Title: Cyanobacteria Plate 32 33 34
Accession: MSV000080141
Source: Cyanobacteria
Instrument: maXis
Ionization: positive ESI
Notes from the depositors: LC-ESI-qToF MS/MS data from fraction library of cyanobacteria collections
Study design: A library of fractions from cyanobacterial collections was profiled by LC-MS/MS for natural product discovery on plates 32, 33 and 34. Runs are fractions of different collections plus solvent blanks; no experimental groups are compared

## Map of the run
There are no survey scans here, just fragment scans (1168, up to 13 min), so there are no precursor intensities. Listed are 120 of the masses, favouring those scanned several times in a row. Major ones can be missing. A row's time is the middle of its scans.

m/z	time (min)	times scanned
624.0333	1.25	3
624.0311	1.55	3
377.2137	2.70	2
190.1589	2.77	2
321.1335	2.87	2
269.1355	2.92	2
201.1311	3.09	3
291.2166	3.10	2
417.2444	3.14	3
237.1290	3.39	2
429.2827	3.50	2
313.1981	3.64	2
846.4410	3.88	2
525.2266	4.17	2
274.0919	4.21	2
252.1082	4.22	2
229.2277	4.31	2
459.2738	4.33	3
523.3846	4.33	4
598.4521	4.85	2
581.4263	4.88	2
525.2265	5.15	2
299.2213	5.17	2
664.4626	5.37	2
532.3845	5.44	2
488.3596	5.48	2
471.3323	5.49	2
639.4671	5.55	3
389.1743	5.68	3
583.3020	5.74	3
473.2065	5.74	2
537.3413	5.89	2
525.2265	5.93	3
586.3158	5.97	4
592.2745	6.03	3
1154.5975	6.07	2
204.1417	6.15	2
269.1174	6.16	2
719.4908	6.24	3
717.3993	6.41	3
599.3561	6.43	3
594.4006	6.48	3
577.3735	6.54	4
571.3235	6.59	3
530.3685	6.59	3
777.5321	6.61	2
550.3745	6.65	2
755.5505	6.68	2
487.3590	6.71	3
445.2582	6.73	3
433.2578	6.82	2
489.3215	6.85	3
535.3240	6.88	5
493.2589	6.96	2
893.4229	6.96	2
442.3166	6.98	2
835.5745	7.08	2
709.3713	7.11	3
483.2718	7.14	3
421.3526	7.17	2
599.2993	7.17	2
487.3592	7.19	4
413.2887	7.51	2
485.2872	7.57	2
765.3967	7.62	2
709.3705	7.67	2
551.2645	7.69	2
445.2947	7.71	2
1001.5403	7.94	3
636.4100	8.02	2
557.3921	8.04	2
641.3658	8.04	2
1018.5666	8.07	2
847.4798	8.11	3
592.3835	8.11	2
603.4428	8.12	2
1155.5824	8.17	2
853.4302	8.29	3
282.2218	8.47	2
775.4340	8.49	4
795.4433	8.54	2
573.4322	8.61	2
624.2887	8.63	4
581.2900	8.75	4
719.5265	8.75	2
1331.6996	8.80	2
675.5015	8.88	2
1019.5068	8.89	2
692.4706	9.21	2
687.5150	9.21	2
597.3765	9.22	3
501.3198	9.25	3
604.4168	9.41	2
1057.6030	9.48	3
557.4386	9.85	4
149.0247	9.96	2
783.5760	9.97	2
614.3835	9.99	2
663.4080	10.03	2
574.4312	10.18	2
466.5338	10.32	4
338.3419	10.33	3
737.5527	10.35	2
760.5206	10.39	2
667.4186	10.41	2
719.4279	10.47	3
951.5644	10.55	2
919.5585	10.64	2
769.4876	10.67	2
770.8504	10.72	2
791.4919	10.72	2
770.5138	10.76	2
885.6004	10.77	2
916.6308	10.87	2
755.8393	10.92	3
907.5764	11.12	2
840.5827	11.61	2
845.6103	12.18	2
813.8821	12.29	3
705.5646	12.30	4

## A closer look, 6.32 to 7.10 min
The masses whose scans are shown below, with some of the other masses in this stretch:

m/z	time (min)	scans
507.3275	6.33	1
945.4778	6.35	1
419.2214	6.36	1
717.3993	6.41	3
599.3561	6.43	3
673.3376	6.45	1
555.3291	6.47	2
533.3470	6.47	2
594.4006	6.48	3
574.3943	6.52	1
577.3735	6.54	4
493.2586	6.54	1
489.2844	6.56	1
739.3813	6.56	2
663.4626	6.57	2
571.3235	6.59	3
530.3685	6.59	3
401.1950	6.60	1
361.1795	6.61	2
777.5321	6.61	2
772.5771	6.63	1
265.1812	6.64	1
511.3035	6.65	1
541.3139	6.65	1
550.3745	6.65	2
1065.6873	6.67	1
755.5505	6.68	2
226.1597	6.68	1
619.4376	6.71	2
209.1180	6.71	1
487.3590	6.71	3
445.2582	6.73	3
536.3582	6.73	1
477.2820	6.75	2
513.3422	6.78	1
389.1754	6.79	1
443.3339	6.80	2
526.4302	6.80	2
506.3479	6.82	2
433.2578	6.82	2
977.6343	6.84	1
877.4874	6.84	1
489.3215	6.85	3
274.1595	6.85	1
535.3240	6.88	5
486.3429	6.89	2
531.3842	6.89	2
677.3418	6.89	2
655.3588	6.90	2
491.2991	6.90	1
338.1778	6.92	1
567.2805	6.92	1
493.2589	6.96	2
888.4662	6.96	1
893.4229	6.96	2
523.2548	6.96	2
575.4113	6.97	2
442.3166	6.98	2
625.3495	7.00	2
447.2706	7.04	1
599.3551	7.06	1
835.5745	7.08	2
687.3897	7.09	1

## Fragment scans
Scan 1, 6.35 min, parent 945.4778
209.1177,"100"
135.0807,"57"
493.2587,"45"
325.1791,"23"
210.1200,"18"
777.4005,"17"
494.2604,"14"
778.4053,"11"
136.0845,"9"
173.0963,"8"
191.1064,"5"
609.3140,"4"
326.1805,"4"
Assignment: Likely formula C57H68O12 ([M+H]+, ion C57H69O12+). Class: Benzene and substituted derivatives.
Structure candidates for C57H68O12 [M+H]+, most likely first: CC(C)(c1ccc(OCC(O)CO)cc1)c1ccc(OCC(O)COc2ccc(C(C)(C)c3ccc(OCC(O)COc4ccc(C(C)(C)c5ccc(OCC(O)CO)cc5)cc4)cc3)cc2)cc1 (in silico) (0.19); CC(C)(c1ccc(O)cc1)c1ccc(OCC(O)COCC(O)COc2ccc(C(C)(C)c3ccc(OCC(O)COc4ccc(C(C)(C)c5ccc(OCC(O)CO)cc5)cc4)cc3)cc2)cc1 (in silico) (0.03); something else (0.78)
Annotated peaks: m/z 777.4005 C48H57O9+; m/z 493.2587 C30H37O6+; m/z 325.1791 C21H25O3+; m/z 209.1177 C12H17O3+; m/z 191.1064 C12H15O2+; m/z 173.0963 C12H13O+

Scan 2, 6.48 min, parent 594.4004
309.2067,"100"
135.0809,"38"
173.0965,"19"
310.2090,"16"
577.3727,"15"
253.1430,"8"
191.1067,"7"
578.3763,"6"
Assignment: Likely formula C33H52O8 ([M+NH4]+, ion C33H56NO8+). Class: Benzene and substituted derivatives.
Structure candidates for C33H52O8 [M+NH4]+, most likely first: CCCCOCCOCC(O)COc1ccc(C(C)(C)c2ccc(OCC(O)COCCOCCCC)cc2)cc1 (in silico) (0.21); something else (0.79)
Annotated peaks: m/z 577.3727 C33H53O8+ (NH3 lost); m/z 309.2067 C18H29O4+; m/z 253.1430 C14H21O4+; m/z 191.1067 C12H15O2+; m/z 173.0965 C12H13O+

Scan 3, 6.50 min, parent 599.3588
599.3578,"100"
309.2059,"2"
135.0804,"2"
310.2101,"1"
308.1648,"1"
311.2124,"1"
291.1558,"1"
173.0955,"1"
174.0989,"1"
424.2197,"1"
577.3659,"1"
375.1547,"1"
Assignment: Comes out with scan 2, and together they fit one molecule, C33H52O8, as [M+NH4]+ there and [M+Na]+ here. That would make the ion C33H52NaO8+.
Annotated peaks: m/z 599.3578 C33H52NaO8+ (precursor); m/z 424.2197 C24H33NaO5+•; m/z 309.2059 C18H29O4+; m/z 291.1558 C15H24NaO4+; m/z 173.0955 C12H13O+

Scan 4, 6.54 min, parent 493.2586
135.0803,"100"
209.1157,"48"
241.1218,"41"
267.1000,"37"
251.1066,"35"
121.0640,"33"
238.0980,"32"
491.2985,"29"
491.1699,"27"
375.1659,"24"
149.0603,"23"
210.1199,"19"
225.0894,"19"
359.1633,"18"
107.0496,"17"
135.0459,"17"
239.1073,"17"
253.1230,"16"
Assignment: Best ion formula, uncertain: C30H37O6+.
Annotated peaks: m/z 359.1633 C24H23O3+; m/z 267.1000 C17H15O3+; m/z 253.1230 C17H17O2+; m/z 251.1066 C17H15O2+; m/z 241.1218 C16H17O2+; m/z 239.1073 C16H15O2+; m/z 238.0980 C16H14O2+•; m/z 225.0894 C15H13O2+; m/z 209.1157 C12H17O3+; m/z 149.0603 C9H9O2+; m/z 121.0640 C8H9O+; m/z 107.0496 C7H7O+

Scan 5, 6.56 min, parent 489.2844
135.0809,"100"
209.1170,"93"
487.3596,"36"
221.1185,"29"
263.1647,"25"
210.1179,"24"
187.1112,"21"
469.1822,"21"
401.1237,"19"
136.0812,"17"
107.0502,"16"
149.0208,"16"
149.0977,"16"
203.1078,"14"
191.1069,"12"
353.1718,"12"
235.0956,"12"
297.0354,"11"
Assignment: Best ion formula, uncertain: C28H41O7+.
Annotated peaks: m/z 263.1647 C16H23O3+; m/z 235.0956 C13H15O4+; m/z 221.1185 C13H17O3+; m/z 209.1170 C12H17O3+; m/z 203.1078 C13H15O2+; m/z 191.1069 C12H15O2+; m/z 187.1112 C13H15O+

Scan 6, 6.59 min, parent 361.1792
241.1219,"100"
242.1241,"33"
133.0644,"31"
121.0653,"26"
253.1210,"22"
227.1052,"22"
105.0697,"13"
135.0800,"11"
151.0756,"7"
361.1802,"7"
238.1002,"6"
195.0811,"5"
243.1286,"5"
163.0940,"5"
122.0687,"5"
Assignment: Fragments with one fitting formula: 121.0653 C8H9O+, 105.0697 C8H9+. No confident formula. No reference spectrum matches.

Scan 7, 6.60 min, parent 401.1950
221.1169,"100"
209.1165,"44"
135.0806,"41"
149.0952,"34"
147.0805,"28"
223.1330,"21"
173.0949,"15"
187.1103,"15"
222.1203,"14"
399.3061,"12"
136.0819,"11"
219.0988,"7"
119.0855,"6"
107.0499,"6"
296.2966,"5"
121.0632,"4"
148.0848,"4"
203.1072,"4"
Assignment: Likely formula C23H28O6 ([M+H]+, ion C23H29O6+).
Annotated peaks: m/z 223.1330 C13H19O3+; m/z 221.1169 C13H17O3+; m/z 209.1165 C12H17O3+; m/z 203.1072 C13H15O2+; m/z 187.1103 C13H15O+; m/z 173.0949 C12H13O+; m/z 149.0952 C10H13O+; m/z 147.0805 C10H11O+; m/z 119.0855 C9H11+; m/z 107.0499 C7H7O+

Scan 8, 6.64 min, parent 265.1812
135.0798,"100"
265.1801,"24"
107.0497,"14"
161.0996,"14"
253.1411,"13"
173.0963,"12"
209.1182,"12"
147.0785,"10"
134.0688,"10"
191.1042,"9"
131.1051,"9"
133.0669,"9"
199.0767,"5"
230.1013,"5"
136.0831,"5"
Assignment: Best ion formula, uncertain: C16H25O3+. The call may need more than this one scan.
Annotated peaks: m/z 265.1801 C16H25O3+ (precursor); m/z 209.1182 C12H17O3+ (C4H8 lost); m/z 107.0497 C7H7O+

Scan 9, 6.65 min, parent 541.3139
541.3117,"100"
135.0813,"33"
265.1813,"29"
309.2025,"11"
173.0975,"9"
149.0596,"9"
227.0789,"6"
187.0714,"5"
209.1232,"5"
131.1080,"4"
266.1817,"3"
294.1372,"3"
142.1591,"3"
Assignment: Fragments with one fitting formula: 142.1591 C9H20N+. No confident formula. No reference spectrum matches.

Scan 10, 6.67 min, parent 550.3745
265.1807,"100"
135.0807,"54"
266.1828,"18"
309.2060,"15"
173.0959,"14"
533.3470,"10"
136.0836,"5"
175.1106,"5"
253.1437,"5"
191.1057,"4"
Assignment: Tentatively CCCCOCCOCC(O)COc1ccc(C(C)(C)c2ccc(OCC(O)COCCCC)cc2)cc1 (C31H48O7, [M+NH4]+). Class: Benzene and substituted derivatives.
Structure candidates for C31H48O7 [M+NH4]+, most likely first: CCCCOCCOCC(O)COc1ccc(C(C)(C)c2ccc(OCC(O)COCCCC)cc2)cc1 (0.63); CC(C)COCCOCC(O)COc1ccc(C(C)(C)c2ccc(OCC(O)COCC(C)C)cc2)cc1 (in silico) (0.03); something else (0.34)
Annotated peaks: m/z 533.3470 C31H49O7+ (NH3 lost); m/z 309.2060 C18H29O4+; m/z 265.1807 C16H25O3+; m/z 253.1437 C14H21O4+; m/z 191.1057 C12H15O2+; m/z 175.1106 C12H15O+; m/z 173.0959 C12H13O+

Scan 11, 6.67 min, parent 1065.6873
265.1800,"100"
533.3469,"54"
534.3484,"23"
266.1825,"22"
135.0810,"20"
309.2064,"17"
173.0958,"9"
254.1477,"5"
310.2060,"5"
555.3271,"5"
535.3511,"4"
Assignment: Elutes with scan 10, and together they fit one molecule, C31H48O7, as [M+NH4]+ there and [2M+H]+ here. Tentatively CCCCOCCOCC(O)COc1ccc(C(C)(C)c2ccc(OCC(O)COCCCC)cc2)cc1 (C31H48O7, [2M+H]+). Class: Benzene and substituted derivatives. Another ion of the same compound would help confirm this.
Annotated peaks: m/z 309.2064 C18H29O4+; m/z 265.1800 C16H25O3+; m/z 173.0958 C12H13O+

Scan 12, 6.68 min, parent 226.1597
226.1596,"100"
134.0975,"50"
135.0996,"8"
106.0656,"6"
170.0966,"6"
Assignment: Composition C16H20N+; not identified further. Class: Benzene and substituted derivatives.
Annotated peaks: m/z 226.1596 C16H20N+ (precursor); m/z 170.0966 C12H12N+ (C4H8 lost); m/z 134.0975 C9H12N+ (C7H8 lost); m/z 106.0656 C7H8N+

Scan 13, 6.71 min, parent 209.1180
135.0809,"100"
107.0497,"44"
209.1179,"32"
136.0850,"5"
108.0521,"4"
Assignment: Composition C12H17O3+; not identified further.
Annotated peaks: m/z 209.1179 C12H17O3+ (precursor); m/z 107.0497 C7H7O+

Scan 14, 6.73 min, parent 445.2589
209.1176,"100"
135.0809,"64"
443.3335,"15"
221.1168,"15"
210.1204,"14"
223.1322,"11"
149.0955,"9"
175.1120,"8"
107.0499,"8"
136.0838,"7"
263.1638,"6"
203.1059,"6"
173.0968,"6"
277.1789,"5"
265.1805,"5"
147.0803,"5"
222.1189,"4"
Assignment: Best ion formula, uncertain: C26H37O6+.
Annotated peaks: m/z 277.1789 C17H25O3+; m/z 265.1805 C16H25O3+; m/z 263.1638 C16H23O3+; m/z 223.1322 C13H19O3+; m/z 221.1168 C13H17O3+; m/z 209.1176 C12H17O3+; m/z 203.1059 C13H15O2+; m/z 175.1120 C12H15O+; m/z 173.0968 C12H13O+; m/z 149.0955 C10H13O+; m/z 147.0803 C10H11O+; m/z 107.0499 C7H7O+

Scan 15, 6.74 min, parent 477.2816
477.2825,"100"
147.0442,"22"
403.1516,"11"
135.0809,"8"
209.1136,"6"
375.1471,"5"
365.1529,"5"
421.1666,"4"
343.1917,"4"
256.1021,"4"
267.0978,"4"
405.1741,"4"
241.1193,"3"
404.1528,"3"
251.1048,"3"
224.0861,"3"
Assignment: Best ion formula, uncertain: C25H42NaO7+. A better scan would help confirm this.

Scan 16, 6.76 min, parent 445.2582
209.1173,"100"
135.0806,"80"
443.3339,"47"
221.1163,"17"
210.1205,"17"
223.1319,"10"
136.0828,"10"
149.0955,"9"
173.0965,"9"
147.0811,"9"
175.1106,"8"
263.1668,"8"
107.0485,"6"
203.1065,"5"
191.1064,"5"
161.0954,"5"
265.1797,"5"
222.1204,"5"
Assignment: Best ion formula, uncertain: C26H37O6+.
Annotated peaks: m/z 265.1797 C16H25O3+; m/z 223.1319 C13H19O3+; m/z 221.1163 C13H17O3+; m/z 209.1173 C12H17O3+; m/z 203.1065 C13H15O2+; m/z 191.1064 C12H15O2+; m/z 175.1106 C12H15O+; m/z 173.0965 C12H13O+; m/z 161.0954 C11H13O+; m/z 149.0955 C10H13O+; m/z 147.0811 C10H11O+; m/z 107.0485 C7H7O+

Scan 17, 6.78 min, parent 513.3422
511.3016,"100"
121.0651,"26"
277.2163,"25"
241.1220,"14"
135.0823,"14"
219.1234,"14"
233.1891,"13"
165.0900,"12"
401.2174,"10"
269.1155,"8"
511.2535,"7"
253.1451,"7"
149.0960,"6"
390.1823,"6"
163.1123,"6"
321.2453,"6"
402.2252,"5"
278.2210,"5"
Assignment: Fragments with one fitting formula: 163.1123 C11H15O+, 121.0651 C8H9O+. No confident formula. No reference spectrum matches.

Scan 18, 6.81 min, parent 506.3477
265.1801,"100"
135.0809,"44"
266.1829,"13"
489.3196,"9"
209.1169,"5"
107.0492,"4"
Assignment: Likely formula C29H44O6 ([M+NH4]+, ion C29H48NO6+). Class: Benzene and substituted derivatives.
Annotated peaks: m/z 489.3196 C29H45O6+ (NH3 lost); m/z 265.1801 C16H25O3+; m/z 209.1169 C12H17O3+; m/z 107.0492 C7H7O+

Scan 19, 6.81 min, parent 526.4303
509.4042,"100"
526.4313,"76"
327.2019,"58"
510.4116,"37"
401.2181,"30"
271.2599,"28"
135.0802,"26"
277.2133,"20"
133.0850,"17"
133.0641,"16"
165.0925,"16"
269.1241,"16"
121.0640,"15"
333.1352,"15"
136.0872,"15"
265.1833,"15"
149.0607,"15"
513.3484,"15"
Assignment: Likely formula C27H56O8 ([M+NH4]+, ion C27H60NO8+). A better scan would help confirm this.
Structure candidates for C27H56O8 [M+NH4]+, most likely first: CCCCCCCCCCCCCOCCOCCOCCOCCOCCOCCOCCO (0.18); CC(C)CCCCCCCCCCOCCOCCOCCOCCOCCOCCOCCO (0.13); something else (0.69)
Annotated peaks: m/z 526.4313 C27H60NO8+ (precursor); m/z 509.4042 C27H57O8+ (NH3 lost); m/z 327.2019 C14H31O8+; m/z 269.1241 C10H21O8+; m/z 149.0607 C9H9O2+; m/z 136.0872 C9H12O+•; m/z 133.0641 C9H9O+; m/z 121.0640 C8H9O+

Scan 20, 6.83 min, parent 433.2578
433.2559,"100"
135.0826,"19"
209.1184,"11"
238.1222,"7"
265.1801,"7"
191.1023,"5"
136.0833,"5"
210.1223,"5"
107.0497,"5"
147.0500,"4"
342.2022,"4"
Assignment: Best ion formula, uncertain: C23H38NaO6+. Another ion of the same compound would help confirm this.

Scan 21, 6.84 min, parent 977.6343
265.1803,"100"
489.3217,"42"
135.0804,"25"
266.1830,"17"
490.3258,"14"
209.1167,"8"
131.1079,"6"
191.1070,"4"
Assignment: Appears at about the same time as scan 18, and the two masses fit one molecule, C29H44O6, as [M+NH4]+ there and [2M+H]+ here. So this ion is probably C58H89O12+.
Annotated peaks: m/z 489.3217 C29H45O6+; m/z 265.1803 C16H25O3+; m/z 209.1167 C12H17O3+; m/z 191.1070 C12H15O2+

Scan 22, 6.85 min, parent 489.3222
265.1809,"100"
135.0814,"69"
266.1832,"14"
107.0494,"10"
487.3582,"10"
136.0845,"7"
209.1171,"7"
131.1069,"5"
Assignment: Comes out with scan 18, and together they fit one molecule, C29H44O6, as [M+NH4]+ there and [M+H]+ here. The ion is then C29H45O6+.
Annotated peaks: m/z 265.1809 C16H25O3+; m/z 209.1171 C12H17O3+; m/z 131.1069 C7H15O2+; m/z 107.0494 C7H7O+

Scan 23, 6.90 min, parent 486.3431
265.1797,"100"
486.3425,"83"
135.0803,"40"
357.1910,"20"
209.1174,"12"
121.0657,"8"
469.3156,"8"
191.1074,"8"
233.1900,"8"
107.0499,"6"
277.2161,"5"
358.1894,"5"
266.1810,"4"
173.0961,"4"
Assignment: Formula candidates: C26H48NO7+ 0.88. If right, neutral C26H44O7, [M+NH4]+. If C26H48NO7+: assigned ions: 469.3156 C26H45O7+, 357.1910 C18H29O7+, 277.2161 C18H29O2+, 265.1797 C16H25O3+, 233.1900 C16H25O+, 209.1174 C12H17O3+, 191.1074 C12H15O2+, 173.0961 C12H13O+, 121.0657 C8H9O+, 107.0499 C7H7O+. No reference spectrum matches.

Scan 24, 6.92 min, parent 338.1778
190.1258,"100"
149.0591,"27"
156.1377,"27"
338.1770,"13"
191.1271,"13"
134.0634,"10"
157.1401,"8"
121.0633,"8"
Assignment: Formula candidates: C18H28NO3S+ 0.21. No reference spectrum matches.

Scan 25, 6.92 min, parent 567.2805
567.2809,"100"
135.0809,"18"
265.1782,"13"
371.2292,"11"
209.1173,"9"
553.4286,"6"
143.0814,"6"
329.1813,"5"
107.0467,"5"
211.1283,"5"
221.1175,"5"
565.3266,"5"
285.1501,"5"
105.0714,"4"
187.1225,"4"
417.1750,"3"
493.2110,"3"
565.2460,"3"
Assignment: Fragments with one fitting formula: 143.0814 C6H11N2O2+. No confident formula. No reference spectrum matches.

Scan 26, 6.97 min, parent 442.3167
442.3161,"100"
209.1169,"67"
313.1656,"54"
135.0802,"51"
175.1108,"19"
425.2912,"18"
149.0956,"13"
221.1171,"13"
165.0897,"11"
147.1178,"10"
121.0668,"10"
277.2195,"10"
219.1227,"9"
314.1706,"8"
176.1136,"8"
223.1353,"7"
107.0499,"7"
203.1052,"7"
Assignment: Best ion formula, uncertain: C24H44NO6+.
Annotated peaks: m/z 442.3161 C24H44NO6+ (precursor); m/z 425.2912 C24H41O6+ (NH3 lost); m/z 313.1656 C16H25O6+; m/z 223.1353 C16H17N+•; m/z 221.1171 C13H17O3+; m/z 219.1227 C10H19O5+; m/z 209.1169 C12H17O3+; m/z 203.1052 C13H15O2+; m/z 175.1108 C12H15O+; m/z 149.0956 C10H13O+; m/z 147.1178 C11H15+; m/z 107.0499 C7H7O+

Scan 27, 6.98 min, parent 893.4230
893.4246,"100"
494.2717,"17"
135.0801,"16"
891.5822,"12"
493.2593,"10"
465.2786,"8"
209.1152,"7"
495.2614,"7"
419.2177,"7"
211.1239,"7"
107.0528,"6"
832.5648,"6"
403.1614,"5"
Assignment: Likely formula C54H62O10 ([M+Na]+, ion C54H62NaO10+). Class: Benzene and substituted derivatives. Another ion of the same compound would help confirm this.
Annotated peaks: m/z 893.4246 C54H62NaO10+ (precursor); m/z 495.2614 C26H39O9+; m/z 493.2593 C30H37O6+; m/z 419.2177 C25H32NaO4+; m/z 403.1614 C18H27O10+; m/z 209.1152 C10H18NaO3+

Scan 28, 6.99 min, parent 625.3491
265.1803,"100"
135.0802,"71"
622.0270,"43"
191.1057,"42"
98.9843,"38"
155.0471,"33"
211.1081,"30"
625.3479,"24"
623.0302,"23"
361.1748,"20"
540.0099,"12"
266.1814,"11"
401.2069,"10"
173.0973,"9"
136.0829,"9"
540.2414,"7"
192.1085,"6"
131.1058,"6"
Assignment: Best ion formula, uncertain: C33H54O9P+.
Annotated peaks: m/z 625.3479 C33H54O9P+ (precursor); m/z 401.2069 C20H34O6P+; m/z 361.1748 C17H30O6P+; m/z 265.1803 C16H25O3+; m/z 211.1081 C8H20O4P+; m/z 191.1057 C12H15O2+; m/z 155.0471 C4H12O4P+; m/z 131.1058 C7H15O2+; m/z 98.9843 H4O4P+

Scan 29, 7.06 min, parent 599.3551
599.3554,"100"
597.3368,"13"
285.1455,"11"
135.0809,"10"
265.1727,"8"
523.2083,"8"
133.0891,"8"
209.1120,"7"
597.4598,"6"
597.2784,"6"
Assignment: Best ion formula, uncertain: C33H52NaO8+. Another ion of the same compound would help confirm this.

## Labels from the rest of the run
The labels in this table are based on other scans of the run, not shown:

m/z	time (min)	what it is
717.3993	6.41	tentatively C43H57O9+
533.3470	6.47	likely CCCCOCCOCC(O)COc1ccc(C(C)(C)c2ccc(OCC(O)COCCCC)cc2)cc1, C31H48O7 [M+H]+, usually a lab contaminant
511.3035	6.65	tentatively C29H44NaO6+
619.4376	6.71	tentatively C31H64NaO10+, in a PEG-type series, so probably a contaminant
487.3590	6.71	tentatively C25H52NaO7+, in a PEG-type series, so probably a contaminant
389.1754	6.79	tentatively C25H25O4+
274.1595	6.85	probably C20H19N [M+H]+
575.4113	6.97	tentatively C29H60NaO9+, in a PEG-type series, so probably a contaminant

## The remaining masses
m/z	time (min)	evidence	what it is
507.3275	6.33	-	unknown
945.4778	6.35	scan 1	probably C57H68O12 [M+H]+
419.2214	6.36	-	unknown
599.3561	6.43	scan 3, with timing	probably [M+Na]+ of the molecule that gives 594.4006 (C33H52O8)
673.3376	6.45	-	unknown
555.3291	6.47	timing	probably [M+Na]+ of the molecule that gives 533.3470 (C31H48O7), usually a lab contaminant
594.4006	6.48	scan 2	probably C33H52O8 [M+NH4]+
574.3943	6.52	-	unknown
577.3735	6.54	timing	probably [M+H]+ of the molecule that gives 594.4006 (C33H52O8)
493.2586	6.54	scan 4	tentatively C30H37O6+
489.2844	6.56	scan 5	tentatively C28H41O7+
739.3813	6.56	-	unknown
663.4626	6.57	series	likely a PEG-type polymer or detergent, in a series with steps of C2H4O
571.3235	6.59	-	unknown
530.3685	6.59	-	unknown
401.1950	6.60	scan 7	probably C23H28O6 [M+H]+
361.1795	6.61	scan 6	unknown
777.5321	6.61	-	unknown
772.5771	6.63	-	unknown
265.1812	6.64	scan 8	tentatively C16H25O3+
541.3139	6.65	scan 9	unknown
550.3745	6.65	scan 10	tentatively CCCCOCCOCC(O)COc1ccc(C(C)(C)c2ccc(OCC(O)COCCCC)cc2)cc1, C31H48O7 [M+NH4]+, usually a lab contaminant
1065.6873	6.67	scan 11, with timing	probably [2M+H]+ of the molecule that gives 550.3745 (C31H48O7), usually a lab contaminant
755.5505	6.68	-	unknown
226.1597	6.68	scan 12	C16H20N+
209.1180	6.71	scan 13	C12H17O3+
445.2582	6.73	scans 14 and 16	tentatively C26H37O6+
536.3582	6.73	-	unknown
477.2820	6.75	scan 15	tentatively C25H42NaO7+
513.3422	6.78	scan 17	unknown
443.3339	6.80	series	likely a PEG-type polymer or detergent, in a series with steps of C2H4O
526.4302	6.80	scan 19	probably C27H56O8 [M+NH4]+
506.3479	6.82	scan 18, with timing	probably [M+NH4]+ of the molecule that gives 489.3215 (C29H44O6)
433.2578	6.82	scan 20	tentatively C23H38NaO6+
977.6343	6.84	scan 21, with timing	probably [2M+H]+ of the molecule that gives 489.3215 (C29H44O6)
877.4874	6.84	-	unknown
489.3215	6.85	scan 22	probably C29H44O6 [M+H]+
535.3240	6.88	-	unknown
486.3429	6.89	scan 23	unknown
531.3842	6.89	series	likely a PEG-type polymer or detergent, in a series with steps of C2H4O
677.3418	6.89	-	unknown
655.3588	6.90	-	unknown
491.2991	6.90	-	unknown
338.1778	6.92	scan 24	unknown
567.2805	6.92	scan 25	unknown
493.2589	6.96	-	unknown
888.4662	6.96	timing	probably [M+NH4]+ of the molecule that gives 893.4229 (C54H62O10)
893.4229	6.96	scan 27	probably C54H62O10 [M+Na]+
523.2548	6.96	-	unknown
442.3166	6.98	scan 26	tentatively C24H44NO6+
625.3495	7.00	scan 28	tentatively C33H54O9P+
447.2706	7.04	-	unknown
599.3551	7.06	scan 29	tentatively C33H52NaO8+
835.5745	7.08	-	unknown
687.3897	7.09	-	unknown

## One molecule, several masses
- At 6.47 min, 2 masses probably come from one molecule, likely CCCCOCCOCC(O)COc1ccc(C(C)(C)c2ccc(OCC(O)COCCCC)cc2)cc1 (C31H48O7), usually a lab contaminant: 533.3470 [M+H]+ and 555.3291 [M+Na]+.
- At 6.48 min, 3 masses probably come from one molecule, C33H52O8: 594.4006 [M+NH4]+, 577.3735 [M+H]+ and 599.3561 [M+Na]+.
- At 6.65 min, 2 masses probably come from one molecule, tentatively CCCCOCCOCC(O)COc1ccc(C(C)(C)c2ccc(OCC(O)COCCCC)cc2)cc1 (C31H48O7), usually a lab contaminant: 550.3745 [M+NH4]+ and 1065.6873 [2M+H]+.
- At 6.85 min, 3 masses probably come from one molecule, C29H44O6: 489.3215 [M+H]+, 506.3479 [M+NH4]+ and 977.6343 [2M+H]+.
- At 6.96 min, 2 masses probably come from one molecule, C54H62O10: 893.4229 [M+Na]+ and 888.4662 [M+NH4]+.